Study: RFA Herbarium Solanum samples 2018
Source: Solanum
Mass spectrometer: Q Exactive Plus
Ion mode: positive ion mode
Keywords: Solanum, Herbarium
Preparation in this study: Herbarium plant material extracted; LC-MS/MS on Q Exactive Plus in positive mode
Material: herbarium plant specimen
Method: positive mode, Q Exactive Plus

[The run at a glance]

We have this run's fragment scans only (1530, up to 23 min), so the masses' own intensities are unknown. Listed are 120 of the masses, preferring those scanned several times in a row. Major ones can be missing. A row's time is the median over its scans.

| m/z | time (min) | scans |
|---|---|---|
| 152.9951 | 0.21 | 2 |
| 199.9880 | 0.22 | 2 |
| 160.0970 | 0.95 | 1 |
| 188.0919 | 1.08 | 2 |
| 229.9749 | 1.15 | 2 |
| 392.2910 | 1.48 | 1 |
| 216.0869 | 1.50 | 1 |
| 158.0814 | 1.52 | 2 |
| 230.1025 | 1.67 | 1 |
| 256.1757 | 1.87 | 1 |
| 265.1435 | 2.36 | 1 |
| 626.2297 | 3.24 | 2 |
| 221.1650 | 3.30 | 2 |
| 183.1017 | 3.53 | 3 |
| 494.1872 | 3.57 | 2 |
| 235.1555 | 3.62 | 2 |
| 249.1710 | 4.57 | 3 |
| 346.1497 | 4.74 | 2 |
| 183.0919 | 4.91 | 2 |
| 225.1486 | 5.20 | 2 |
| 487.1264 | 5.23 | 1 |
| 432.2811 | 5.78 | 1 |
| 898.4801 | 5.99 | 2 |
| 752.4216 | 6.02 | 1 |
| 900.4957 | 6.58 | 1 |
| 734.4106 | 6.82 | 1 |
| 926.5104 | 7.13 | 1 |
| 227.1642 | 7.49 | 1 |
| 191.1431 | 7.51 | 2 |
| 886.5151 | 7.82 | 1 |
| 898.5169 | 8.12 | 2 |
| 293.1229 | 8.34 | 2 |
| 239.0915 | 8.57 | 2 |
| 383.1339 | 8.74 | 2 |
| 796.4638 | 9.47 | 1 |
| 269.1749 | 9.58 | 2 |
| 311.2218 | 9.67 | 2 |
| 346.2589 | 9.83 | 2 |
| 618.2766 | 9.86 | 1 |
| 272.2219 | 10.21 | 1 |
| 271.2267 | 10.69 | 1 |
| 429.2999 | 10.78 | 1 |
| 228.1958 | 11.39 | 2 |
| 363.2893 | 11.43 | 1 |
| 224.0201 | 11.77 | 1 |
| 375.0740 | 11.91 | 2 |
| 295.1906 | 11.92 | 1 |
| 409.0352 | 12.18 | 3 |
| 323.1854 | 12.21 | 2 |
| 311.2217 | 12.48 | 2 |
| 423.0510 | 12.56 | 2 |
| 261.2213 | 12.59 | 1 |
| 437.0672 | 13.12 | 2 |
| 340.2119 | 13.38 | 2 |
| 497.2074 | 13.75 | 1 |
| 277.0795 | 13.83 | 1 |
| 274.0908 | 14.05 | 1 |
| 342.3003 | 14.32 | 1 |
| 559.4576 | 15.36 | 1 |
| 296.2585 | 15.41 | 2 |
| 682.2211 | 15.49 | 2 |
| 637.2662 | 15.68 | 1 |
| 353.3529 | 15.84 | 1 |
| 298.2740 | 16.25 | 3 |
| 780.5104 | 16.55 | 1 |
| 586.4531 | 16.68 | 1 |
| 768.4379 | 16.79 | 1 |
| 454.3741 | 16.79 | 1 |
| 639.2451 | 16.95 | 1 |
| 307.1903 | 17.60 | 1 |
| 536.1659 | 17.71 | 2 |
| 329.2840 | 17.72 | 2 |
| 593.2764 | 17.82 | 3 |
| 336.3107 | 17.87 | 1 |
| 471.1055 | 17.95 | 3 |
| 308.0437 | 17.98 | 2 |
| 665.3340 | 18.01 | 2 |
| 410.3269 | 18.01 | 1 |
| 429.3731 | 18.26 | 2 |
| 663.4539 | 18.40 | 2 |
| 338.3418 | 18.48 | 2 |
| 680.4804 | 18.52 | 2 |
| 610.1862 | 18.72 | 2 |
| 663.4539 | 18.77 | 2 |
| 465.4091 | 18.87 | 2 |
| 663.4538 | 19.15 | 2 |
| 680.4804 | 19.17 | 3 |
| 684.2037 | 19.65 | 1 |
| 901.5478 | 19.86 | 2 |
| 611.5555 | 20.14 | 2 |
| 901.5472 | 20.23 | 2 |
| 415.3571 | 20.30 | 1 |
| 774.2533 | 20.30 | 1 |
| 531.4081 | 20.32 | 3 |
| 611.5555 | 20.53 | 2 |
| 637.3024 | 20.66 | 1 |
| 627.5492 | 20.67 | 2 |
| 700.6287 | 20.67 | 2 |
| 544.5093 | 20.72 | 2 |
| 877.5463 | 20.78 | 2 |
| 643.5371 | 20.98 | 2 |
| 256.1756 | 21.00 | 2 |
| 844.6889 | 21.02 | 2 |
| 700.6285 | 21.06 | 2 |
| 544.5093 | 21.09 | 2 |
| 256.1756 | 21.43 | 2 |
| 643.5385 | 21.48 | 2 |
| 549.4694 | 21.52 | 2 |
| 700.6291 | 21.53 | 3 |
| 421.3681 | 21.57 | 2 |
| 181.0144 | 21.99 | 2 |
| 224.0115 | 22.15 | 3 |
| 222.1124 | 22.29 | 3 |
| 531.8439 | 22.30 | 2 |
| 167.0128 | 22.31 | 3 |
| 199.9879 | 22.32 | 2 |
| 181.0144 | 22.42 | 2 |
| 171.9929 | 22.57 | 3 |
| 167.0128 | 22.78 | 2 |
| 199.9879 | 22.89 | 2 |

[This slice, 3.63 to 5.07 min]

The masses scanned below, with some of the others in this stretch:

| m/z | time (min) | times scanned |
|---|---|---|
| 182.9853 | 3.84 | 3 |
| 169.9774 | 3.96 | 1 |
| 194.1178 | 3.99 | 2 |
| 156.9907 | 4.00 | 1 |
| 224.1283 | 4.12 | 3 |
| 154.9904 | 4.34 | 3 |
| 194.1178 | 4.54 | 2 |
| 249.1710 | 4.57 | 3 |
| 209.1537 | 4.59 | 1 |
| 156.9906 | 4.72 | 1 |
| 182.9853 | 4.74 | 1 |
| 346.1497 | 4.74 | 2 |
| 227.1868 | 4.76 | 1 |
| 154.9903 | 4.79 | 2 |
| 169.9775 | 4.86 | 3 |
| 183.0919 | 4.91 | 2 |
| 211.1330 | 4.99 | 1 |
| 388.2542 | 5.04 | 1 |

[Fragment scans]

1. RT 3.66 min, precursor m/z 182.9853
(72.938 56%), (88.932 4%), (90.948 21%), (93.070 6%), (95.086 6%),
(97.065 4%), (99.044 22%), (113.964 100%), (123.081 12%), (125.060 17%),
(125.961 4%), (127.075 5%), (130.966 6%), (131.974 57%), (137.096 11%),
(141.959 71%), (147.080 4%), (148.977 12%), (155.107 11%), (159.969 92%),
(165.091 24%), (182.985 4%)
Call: Reads as inorganic or metal-containing ion.

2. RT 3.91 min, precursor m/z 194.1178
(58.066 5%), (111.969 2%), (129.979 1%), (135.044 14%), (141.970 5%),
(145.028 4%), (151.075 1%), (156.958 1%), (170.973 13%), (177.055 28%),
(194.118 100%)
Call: Composition C11H16NO2+; not identified further. A better scan would help confirm this.

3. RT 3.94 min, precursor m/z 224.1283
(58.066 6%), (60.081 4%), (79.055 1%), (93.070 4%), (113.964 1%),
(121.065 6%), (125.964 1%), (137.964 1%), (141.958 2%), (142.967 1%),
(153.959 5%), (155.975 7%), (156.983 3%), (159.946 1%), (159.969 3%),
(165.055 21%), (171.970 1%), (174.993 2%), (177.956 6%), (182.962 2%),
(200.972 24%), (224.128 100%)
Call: Tentative composition C12H18NO3+.

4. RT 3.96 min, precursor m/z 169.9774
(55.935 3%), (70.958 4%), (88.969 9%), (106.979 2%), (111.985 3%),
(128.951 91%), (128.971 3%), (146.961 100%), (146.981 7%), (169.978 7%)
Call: Reads as inorganic or metal-containing ion.

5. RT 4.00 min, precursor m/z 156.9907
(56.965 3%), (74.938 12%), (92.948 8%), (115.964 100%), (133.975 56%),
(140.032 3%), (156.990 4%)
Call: Reads as inorganic or metal-containing ion.

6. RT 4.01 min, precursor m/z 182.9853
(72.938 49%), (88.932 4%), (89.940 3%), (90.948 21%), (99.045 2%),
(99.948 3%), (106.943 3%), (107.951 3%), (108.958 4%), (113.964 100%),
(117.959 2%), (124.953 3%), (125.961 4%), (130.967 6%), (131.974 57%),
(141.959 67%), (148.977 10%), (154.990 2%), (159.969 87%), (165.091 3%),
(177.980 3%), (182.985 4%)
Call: Reads as inorganic or metal-containing ion.

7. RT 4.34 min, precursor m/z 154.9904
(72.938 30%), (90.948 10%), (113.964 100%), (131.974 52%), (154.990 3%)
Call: Reads as inorganic or metal-containing ion.

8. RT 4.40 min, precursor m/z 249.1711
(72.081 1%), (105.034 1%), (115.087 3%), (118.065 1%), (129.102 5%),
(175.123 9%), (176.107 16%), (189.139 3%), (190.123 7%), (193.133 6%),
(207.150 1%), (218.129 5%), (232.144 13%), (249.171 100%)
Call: Likely formula C13H20N4O ([M+H]+, ion C13H21N4O+). Class: Benzene and substituted derivatives.
Annotated peaks:
  72.081 C4H10N+
  105.034 C7H5O+
  115.087 C5H11N2O+
  118.065 C8H8N+
  129.102 C6H13N2O+
  175.123 C11H15N2+ (C2H6N2O lost)
  176.107 C11H14NO+ (C2H7N3 lost)
  189.139 C12H17N2+ (CH4N2O lost)
  190.123 C12H16NO+ (CH5N3 lost)
  193.133 C11H17N2O+ (C2H4N2 lost)
  207.150 C12H19N2O+ (CH2N2 lost)
  218.129 C12H16N3O+ (CH5N lost)
  232.144 C13H18N3O+ (NH3 lost)
  249.171 precursor

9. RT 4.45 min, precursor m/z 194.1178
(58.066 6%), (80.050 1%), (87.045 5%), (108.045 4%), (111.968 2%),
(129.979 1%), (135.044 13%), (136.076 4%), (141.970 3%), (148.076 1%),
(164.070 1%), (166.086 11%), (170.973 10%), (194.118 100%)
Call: Composition C11H16NO2+; not identified further.
Annotated peaks:
  58.066 C3H8N+
  80.050 C5H6N+
  87.045 C4H7O2+
  108.045 C6H6NO+ (C5H10O lost)
  135.044 C8H7O2+ (C3H9N lost)
  136.076 C8H10NO+ (C3H6O lost)
  148.076 C9H10NO+ (C2H6O lost)
  164.070 C9H10NO2+ (C2H6 lost)
  166.086 C9H12NO2+ (C2H4 lost)
  194.118 precursor
Chance of each structure:
  0.08 1,3-Benzodioxolylbutanamine, CCC(N)Cc1ccc2c(c1)OCO2 as [M+H]+
  0.06 trimethyl-(2-oxo-2-phenoxyethyl)azanium, C[N+](C)(C)CC(=O)Oc1ccccc1 as [M]+
  0.86 other

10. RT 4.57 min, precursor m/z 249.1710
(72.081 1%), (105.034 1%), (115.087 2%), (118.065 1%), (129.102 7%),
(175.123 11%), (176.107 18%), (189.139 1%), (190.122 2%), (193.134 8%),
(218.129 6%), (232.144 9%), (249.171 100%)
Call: Likely formula C13H20N4O ([M+H]+, ion C13H21N4O+). Class: Benzene and substituted derivatives.
Annotated peaks:
  72.081 C4H10N+
  105.034 C7H5O+
  115.087 C5H11N2O+
  118.065 C8H8N+
  129.102 C6H13N2O+
  175.123 C11H15N2+ (C2H6N2O lost)
  176.107 C11H14NO+ (C2H7N3 lost)
  189.139 C12H17N2+ (CH4N2O lost)
  190.122 C12H16NO+ (CH5N3 lost)
  193.134 C11H17N2O+ (C2H4N2 lost)
  218.129 C12H16N3O+ (CH5N lost)
  232.144 C13H18N3O+ (NH3 lost)
  249.171 precursor

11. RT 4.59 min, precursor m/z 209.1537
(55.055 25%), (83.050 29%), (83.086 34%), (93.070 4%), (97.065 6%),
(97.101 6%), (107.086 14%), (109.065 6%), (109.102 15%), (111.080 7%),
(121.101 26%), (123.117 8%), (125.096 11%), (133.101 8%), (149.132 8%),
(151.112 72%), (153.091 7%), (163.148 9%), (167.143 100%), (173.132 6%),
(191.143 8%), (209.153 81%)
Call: Composition C13H21O2+; not identified further.
Annotated peaks:
  55.055 C4H7+
  83.050 C5H7O+
  83.086 C6H11+
  93.070 C7H9+
  97.065 C6H9O+
  97.101 C7H13+
  107.086 C8H11+
  109.065 C7H9O+
  109.102 C8H13+
  111.080 C7H11O+ (C6H10O lost)
  121.101 C9H13+ (C4H8O2 lost)
  123.117 C9H15+ (C4H6O2 lost)
  125.096 C8H13O+ (C5H8O lost)
  133.101 C10H13+ (C3H8O2 lost)
  149.132 C11H17+ (C2H4O2 lost)
  151.112 C10H15O+ (C3H6O lost)
  153.091 C9H13O2+ (C4H8 lost)
  163.148 C12H19+ (CH2O2 lost)
  167.143 C11H19O+ (C2H2O lost)
  173.132 C13H17+ (2 H2O lost)
  191.143 C13H19O+ (H2O lost)
  209.153 precursor

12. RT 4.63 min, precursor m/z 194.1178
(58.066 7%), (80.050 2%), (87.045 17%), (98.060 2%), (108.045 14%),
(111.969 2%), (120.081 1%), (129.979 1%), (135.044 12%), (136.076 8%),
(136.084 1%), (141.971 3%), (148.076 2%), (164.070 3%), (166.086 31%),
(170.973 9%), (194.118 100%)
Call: Composition C11H16NO2+; not identified further.
Annotated peaks:
  58.066 C3H8N+
  80.050 C5H6N+
  87.045 C4H7O2+
  98.060 C5H8NO+ (C6H8O lost)
  108.045 C6H6NO+ (C5H10O lost)
  135.044 C8H7O2+ (C3H9N lost)
  136.076 C8H10NO+ (C3H6O lost)
  148.076 C9H10NO+ (C2H6O lost)
  164.070 C9H10NO2+ (C2H6 lost)
  166.086 C9H12NO2+ (C2H4 lost)
  194.118 precursor

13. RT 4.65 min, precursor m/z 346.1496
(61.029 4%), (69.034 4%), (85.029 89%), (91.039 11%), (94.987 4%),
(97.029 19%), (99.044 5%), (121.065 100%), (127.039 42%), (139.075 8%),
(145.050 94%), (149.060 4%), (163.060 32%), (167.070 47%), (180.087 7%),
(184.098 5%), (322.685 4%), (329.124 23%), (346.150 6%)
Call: Likely formula C15H20O8 ([M+NH4]+, ion C15H24NO8+).
Annotated peaks:
  61.029 C2H5O2+
  85.029 C4H5O2+
  91.039 C3H7O3+
  97.029 C5H5O2+
  99.044 C5H7O2+
  121.065 C8H9O+
  127.039 C6H7O3+
  139.075 C8H11O2+
  145.050 C6H9O4+
  163.060 C6H11O5+
  167.070 C9H11O3+
  180.087 C6H14NO5+
  329.124 C15H21O8+ (NH3 lost)
  346.150 precursor
Chance of each structure for C15H20O8 [M+NH4]+:
  0.14 3-phenyllactyl-glucose, O=C(OC1OC(CO)C(O)C(O)C1O)C(O)Cc1ccccc1
  0.06 O=C(O)C(Cc1ccccc1)OC1OC(CO)C(O)C(O)C1O (in silico)
  0.03 O=C(O)C(COC1OC(CO)C(O)C(O)C1O)c1ccccc1
  0.77 other

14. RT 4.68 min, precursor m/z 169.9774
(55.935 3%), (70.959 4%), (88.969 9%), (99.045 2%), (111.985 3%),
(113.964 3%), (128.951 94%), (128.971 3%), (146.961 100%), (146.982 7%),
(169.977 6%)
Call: Reads as inorganic or metal-containing ion.

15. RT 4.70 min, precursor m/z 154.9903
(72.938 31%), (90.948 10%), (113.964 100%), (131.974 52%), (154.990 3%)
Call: Reads as inorganic or metal-containing ion.

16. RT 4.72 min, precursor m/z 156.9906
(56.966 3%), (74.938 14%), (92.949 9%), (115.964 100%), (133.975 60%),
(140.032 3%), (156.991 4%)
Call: Reads as inorganic or metal-containing ion.

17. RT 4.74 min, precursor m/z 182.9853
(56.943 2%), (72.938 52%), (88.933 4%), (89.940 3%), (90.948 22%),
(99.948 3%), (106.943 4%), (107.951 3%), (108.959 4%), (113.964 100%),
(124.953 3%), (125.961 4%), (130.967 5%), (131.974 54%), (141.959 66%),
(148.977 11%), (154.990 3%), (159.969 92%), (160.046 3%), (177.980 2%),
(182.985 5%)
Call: Reads as inorganic or metal-containing ion.

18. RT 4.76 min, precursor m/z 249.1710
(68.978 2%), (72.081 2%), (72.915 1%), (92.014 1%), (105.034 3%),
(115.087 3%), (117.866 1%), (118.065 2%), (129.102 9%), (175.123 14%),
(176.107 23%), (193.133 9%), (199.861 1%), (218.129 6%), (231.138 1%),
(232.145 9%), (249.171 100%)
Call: Likely formula C13H20N4O ([M+H]+, ion C13H21N4O+). Class: Benzene and substituted derivatives.
Annotated peaks:
  72.081 C4H10N+
  105.034 C7H5O+
  115.087 C5H11N2O+
  118.065 C8H8N+
  129.102 C6H13N2O+
  175.123 C11H15N2+ (C2H6N2O lost)
  176.107 C11H14NO+ (C2H7N3 lost)
  193.133 C11H17N2O+ (C2H4N2 lost)
  218.129 C12H16N3O+ (CH5N lost)
  232.145 C13H18N3O+ (NH3 lost)
  249.171 precursor

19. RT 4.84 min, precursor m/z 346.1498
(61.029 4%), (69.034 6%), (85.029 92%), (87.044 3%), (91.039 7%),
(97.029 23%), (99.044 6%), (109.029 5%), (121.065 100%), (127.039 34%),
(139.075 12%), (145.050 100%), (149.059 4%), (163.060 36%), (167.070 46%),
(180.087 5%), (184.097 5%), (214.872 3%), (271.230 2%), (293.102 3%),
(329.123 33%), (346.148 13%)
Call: Likely formula C15H20O8 ([M+NH4]+, ion C15H24NO8+).
Annotated peaks:
  61.029 C2H5O2+
  69.034 C4H5O+
  85.029 C4H5O2+
  91.039 C3H7O3+
  97.029 C5H5O2+
  99.044 C5H7O2+
  109.029 C6H5O2+
  121.065 C8H9O+
  127.039 C6H7O3+
  139.075 C8H11O2+
  145.050 C6H9O4+
  149.059 C9H9O2+
  163.060 C6H11O5+
  167.070 C9H11O3+
  180.087 C6H14NO5+
  184.097 C9H14NO3+
  329.123 C15H21O8+ (NH3 lost)
  346.148 precursor
Chance of each structure for C15H20O8 [M+NH4]+:
  0.14 3-phenyllactyl-glucose, O=C(OC1OC(CO)C(O)C(O)C1O)C(O)Cc1ccccc1
  0.06 O=C(O)C(Cc1ccccc1)OC1OC(CO)C(O)C(O)C1O (in silico)
  0.03 O=C(O)C(COC1OC(CO)C(O)C(O)C1O)c1ccccc1
  0.77 other

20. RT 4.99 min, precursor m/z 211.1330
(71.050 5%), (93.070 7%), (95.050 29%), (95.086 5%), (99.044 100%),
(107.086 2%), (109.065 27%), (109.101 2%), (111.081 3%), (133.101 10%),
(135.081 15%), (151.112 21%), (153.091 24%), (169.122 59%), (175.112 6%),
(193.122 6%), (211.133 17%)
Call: Composition C12H19O3+; not identified further.
Annotated peaks:
  71.050 C4H7O+
  93.070 C7H9+
  95.050 C6H7O+
  95.086 C7H11+
  99.044 C5H7O2+
  109.065 C7H9O+
  133.101 C10H13+ (C2H6O3 lost)
  135.081 C9H11O+ (C3H8O2 lost)
  151.112 C10H15O+ (C2H4O2 lost)
  153.091 C9H13O2+ (C3H6O lost)
  169.122 C10H17O2+ (C2H2O lost)
  175.112 C12H15O+ (2 H2O lost)
  193.122 C12H17O2+ (H2O lost)
  211.133 precursor

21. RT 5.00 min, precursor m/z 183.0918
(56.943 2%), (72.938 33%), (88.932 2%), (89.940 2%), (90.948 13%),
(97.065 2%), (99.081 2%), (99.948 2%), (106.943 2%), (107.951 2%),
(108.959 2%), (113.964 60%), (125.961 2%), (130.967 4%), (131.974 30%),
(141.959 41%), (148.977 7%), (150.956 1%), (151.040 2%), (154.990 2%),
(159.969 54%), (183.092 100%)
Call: Reads as inorganic or metal-containing ion.

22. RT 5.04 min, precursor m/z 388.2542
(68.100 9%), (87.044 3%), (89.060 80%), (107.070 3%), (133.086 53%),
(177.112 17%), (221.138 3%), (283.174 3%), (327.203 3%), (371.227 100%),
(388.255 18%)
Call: [M+NH4]+ of C16H34O9: Octaethylene glycol, OCCOCCOCCOCCOCCOCCOCCOCCO. Class: Organooxygen compounds.
Annotated peaks:
  89.060 C4H9O2+
  133.086 C6H13O3+
  177.112 C8H17O4+
  371.227 C16H35O9+ (NH3 lost)
  388.255 precursor
Chance of each structure for C16H34O9 [M+NH4]+:
  0.92 Octaethylene glycol, OCCOCCOCCOCCOCCOCCOCCOCCO
  0.08 other

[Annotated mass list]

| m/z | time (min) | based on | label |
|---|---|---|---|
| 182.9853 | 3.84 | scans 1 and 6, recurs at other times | probably an inorganic or metal-containing ion (perhaps background, or a peak's tail) |
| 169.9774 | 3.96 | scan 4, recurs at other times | probably an inorganic or metal-containing ion (perhaps background, or a peak's tail) |
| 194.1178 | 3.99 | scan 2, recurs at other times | probably C11H16NO2+ (perhaps background, or a peak's tail) |
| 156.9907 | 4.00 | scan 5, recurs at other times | probably an inorganic or metal-containing ion (perhaps background, or a peak's tail) |
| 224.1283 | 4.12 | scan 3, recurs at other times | tentatively C12H18NO3+ (perhaps background, or a peak's tail) |
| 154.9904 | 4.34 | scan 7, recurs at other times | probably an inorganic or metal-containing ion (perhaps background, or a peak's tail) |
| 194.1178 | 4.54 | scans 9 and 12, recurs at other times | C11H16NO2+ (perhaps background, or a peak's tail) |
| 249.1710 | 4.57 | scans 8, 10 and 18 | probably C13H20N4O [M+H]+ |
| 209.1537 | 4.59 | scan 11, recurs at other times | C13H21O2+ (perhaps background, or a peak's tail) |
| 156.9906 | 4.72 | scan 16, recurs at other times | probably an inorganic or metal-containing ion (perhaps background, or a peak's tail) |
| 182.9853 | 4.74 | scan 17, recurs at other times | probably an inorganic or metal-containing ion (perhaps background, or a peak's tail) |
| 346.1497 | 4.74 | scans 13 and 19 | probably C15H20O8 [M+NH4]+ |
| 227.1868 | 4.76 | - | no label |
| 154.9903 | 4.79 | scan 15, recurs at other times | probably an inorganic or metal-containing ion (perhaps background, or a peak's tail) |
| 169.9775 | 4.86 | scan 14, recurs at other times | probably an inorganic or metal-containing ion (perhaps background, or a peak's tail) |
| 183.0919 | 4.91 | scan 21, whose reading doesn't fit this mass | no label |
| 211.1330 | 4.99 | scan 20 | C12H19O3+ |
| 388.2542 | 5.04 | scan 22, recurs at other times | Octaethylene glycol, C16H34O9 [M+NH4]+, usually a lab contaminant (perhaps background, or a peak's tail) |